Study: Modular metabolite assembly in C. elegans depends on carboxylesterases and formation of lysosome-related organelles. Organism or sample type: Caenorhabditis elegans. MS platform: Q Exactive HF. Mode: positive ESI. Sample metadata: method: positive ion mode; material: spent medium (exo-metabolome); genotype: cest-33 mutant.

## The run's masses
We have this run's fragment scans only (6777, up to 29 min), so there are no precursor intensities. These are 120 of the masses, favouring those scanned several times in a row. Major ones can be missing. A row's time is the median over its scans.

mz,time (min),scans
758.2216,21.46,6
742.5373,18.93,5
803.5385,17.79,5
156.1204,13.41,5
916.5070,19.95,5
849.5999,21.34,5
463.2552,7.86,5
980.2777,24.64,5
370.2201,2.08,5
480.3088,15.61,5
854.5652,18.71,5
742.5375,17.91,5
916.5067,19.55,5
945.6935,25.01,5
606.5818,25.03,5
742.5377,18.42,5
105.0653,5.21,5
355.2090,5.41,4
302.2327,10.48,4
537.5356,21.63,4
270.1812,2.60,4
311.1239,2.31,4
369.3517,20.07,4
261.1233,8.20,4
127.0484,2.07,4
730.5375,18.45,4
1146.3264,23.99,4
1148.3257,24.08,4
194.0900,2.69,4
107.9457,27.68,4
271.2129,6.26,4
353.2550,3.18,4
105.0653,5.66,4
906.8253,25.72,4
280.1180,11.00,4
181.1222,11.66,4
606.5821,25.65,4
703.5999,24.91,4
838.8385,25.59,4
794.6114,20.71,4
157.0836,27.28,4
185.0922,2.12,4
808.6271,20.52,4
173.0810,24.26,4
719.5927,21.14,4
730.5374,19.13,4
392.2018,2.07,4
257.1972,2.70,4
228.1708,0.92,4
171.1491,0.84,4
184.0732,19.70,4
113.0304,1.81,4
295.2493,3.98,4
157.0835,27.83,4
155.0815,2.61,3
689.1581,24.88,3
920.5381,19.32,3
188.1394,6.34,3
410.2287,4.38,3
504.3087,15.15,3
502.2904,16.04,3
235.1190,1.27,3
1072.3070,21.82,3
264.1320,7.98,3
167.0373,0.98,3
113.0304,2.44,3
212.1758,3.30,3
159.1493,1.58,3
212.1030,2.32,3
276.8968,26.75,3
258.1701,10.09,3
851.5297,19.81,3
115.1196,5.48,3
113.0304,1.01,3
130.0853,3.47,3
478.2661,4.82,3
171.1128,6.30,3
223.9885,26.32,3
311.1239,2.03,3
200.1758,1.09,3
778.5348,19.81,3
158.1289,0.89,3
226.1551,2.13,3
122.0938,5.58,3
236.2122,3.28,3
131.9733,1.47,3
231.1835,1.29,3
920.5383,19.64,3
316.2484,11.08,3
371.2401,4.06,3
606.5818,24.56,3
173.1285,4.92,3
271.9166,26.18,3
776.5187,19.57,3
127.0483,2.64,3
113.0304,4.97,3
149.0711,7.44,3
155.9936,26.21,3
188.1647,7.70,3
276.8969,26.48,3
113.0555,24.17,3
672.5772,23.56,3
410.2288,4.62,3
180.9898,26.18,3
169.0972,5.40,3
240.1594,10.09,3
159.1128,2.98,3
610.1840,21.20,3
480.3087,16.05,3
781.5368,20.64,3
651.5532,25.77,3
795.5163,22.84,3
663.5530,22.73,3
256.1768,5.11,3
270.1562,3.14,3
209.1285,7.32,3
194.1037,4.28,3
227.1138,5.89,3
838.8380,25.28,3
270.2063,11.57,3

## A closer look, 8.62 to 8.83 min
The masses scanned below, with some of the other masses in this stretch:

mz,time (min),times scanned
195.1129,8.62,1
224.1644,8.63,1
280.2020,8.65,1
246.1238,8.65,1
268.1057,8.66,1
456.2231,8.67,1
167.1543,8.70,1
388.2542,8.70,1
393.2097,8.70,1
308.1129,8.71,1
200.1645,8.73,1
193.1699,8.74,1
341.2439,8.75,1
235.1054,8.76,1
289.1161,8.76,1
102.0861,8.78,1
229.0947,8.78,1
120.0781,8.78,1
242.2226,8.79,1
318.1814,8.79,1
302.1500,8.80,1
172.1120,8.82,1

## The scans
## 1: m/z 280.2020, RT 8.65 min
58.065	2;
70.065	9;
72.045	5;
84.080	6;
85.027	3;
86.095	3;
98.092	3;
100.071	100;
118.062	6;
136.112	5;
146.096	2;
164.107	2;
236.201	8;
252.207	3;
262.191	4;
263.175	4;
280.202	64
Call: Ion C15H26N3O2+, likely [M+H]+ of C15H25N3O2; structure open.

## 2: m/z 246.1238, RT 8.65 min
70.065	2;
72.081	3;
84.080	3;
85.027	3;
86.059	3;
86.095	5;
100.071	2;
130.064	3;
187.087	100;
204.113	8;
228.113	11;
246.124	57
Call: Mass differences fit H2O to 228.113. Ion C13H16N3O2+, likely [M+H]+ of C13H15N3O2; structure open. Estimated probability 0.89.

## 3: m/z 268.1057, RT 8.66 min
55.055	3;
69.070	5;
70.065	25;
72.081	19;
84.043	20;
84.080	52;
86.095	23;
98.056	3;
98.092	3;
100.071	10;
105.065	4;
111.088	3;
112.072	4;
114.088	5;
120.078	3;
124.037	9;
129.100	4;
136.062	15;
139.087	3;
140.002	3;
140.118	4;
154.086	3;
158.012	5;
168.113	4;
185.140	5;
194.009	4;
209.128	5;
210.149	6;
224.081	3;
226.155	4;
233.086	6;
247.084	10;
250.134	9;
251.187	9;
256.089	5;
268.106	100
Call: Elutes with scan 2, and together they fit one molecule, C13H15N3O2, as [M+H]+ there and [M+Na]+ here. The ion is then C13H15N3NaO2+.

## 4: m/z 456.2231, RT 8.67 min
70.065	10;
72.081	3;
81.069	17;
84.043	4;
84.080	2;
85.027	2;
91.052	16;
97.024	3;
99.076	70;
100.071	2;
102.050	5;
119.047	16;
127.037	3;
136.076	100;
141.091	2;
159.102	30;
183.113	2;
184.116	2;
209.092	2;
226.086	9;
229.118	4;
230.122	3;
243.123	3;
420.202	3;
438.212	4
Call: By mass alone: 81.069 C6H9+, 70.065 C4H8N+. Formula: undetermined. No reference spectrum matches.

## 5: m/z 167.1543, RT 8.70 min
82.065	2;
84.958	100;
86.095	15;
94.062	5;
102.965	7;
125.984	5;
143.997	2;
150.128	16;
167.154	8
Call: Mass differences fit NH3 to 150.128. Ion formula probably C10H19N2+. This spectrum alone may not be enough to confirm it. Some main peaks are unassigned, so the spectrum may be mixed.

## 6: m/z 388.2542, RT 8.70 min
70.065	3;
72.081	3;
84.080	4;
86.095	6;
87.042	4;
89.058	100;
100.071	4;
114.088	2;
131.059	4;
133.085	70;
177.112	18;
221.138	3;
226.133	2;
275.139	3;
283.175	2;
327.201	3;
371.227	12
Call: Mass differences fit NH3 to 371.227. Ion formula probably C16H38NO9+. This spectrum alone may not be enough to confirm it.

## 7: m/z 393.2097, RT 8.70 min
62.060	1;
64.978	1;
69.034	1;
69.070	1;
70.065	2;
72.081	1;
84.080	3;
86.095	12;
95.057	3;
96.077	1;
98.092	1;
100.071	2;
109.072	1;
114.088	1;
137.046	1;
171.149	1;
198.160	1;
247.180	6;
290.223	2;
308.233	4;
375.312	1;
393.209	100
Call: By mass alone: 72.081 C4H10N+, 70.065 C4H8N+, 69.070 C5H9+, 62.060 C2H8NO+. Often a marker: 70.065 (proline immonium); isomers are possible. Formula: undetermined. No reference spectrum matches.

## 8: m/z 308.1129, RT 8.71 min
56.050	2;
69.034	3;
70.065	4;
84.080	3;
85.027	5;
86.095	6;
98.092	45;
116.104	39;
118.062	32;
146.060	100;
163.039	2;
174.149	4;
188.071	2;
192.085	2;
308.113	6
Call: Mass differences fit C6H10O5 to 146.060. Ion C15H18NO6+, likely [M+H]+ of C15H17NO6; structure open. Estimated probability 0.84.

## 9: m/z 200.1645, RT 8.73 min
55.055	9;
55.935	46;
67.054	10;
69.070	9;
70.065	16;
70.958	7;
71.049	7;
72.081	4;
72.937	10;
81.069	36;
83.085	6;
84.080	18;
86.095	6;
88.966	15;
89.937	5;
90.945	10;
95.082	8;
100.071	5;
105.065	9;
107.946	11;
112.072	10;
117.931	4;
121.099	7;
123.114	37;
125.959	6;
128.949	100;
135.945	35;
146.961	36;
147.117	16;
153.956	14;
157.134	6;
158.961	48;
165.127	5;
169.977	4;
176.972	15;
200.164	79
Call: Ion formula probably C11H22NO2+. Some main peaks are unassigned, so the spectrum may be mixed.

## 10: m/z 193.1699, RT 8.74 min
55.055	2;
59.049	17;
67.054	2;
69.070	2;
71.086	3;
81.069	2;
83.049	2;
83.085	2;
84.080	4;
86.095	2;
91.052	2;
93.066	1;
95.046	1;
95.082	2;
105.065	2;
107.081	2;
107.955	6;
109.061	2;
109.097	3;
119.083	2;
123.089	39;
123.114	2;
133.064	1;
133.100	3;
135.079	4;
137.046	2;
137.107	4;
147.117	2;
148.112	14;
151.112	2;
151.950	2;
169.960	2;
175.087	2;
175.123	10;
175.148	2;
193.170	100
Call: Mass differences fit C2H7N to 148.112. Ion formula probably C12H21N2+.

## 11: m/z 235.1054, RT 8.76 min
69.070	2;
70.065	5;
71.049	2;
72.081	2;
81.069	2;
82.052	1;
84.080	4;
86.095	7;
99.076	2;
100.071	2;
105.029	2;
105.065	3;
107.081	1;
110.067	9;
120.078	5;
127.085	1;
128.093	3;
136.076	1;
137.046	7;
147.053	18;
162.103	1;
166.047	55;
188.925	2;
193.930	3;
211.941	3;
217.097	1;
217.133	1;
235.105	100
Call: Ion formula probably C10H16N2NaO3+. Estimated probability 0.57.

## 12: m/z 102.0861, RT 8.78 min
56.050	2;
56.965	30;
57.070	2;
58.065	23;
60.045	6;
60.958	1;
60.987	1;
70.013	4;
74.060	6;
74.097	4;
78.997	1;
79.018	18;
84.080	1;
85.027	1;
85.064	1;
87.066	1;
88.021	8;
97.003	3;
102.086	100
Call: Formula: undetermined. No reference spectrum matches.

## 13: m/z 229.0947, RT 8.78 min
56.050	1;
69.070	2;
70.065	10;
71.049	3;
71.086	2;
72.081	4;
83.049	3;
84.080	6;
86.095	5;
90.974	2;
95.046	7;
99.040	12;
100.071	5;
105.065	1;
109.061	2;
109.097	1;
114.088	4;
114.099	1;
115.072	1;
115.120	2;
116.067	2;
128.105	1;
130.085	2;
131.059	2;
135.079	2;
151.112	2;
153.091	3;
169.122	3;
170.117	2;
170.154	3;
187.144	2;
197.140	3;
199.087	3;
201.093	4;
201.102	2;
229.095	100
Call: Ion formula C11H14N2NaO2+; adduct and structure open. Another ion of the same compound would help confirm this.

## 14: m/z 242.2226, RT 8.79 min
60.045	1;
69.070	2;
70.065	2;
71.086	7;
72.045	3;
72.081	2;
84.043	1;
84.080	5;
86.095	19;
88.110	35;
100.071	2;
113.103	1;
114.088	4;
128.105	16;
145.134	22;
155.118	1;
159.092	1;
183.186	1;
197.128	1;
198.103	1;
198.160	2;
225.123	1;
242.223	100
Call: By mass alone: 72.081 C4H10N+, 72.045 C3H6NO+, 71.086 C5H11+, 70.065 C4H8N+, 69.070 C5H9+. Formula: undetermined. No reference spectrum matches.

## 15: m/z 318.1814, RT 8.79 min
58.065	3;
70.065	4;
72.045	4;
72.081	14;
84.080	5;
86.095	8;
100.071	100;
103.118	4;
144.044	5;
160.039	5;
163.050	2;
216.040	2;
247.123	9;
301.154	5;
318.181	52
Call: Ion formula C17H24N3O3+; adduct and structure open. Another ion of the same compound would help confirm this. Some main peaks are unassigned, so the spectrum may be mixed.

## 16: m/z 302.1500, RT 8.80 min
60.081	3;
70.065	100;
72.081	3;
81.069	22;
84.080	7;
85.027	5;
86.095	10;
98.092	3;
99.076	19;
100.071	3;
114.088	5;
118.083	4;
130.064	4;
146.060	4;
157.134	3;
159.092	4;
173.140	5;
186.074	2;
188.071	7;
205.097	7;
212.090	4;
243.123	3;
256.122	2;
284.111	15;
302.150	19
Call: Ion C16H20N3O3+, likely [M+H]+ of C16H19N3O3; structure open. Estimated probability 0.96.
Candidates for C16H19N3O3 [M+H]+, with the chance of each:
- prolyltryptophan, O=C(O)C(Cc1c[nH]c2ccccc12)NC(=O)C1CCCN1: 0.38
- something else: 0.62

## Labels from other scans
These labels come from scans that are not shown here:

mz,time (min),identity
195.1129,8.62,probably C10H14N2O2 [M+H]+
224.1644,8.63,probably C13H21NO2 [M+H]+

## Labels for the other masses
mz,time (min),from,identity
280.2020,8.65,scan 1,probably C15H25N3O2 [M+H]+
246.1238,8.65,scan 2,probably C13H15N3O2 [M+H]+
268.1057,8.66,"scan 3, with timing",probably [M+Na]+ of the molecule that gives 246.1238 (C13H15N3O2)
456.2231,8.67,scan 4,not assigned
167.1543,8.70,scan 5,tentatively C10H19N2+ (the spectrum may be mixed)
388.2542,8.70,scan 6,tentatively C16H38NO9+
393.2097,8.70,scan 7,not assigned
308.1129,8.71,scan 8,probably C15H17NO6 [M+H]+
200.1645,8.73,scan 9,tentatively C11H22NO2+ (the spectrum may be mixed)
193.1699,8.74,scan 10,tentatively C12H21N2+
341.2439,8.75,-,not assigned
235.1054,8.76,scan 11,tentatively C10H16N2NaO3+
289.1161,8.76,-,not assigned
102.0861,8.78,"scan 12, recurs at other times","not assigned (perhaps background, or a peak's tail)"
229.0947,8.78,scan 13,probably C11H14N2NaO2+
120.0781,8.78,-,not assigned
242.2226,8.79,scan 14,not assigned
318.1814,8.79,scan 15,probably C17H24N3O3+ (the spectrum may be mixed)
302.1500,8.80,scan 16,probably C16H19N3O3 [M+H]+
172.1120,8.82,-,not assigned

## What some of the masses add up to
- At 8.65 min, 2 masses probably come from one molecule, C13H15N3O2: 246.1238 [M+H]+ and 268.1057 [M+Na]+.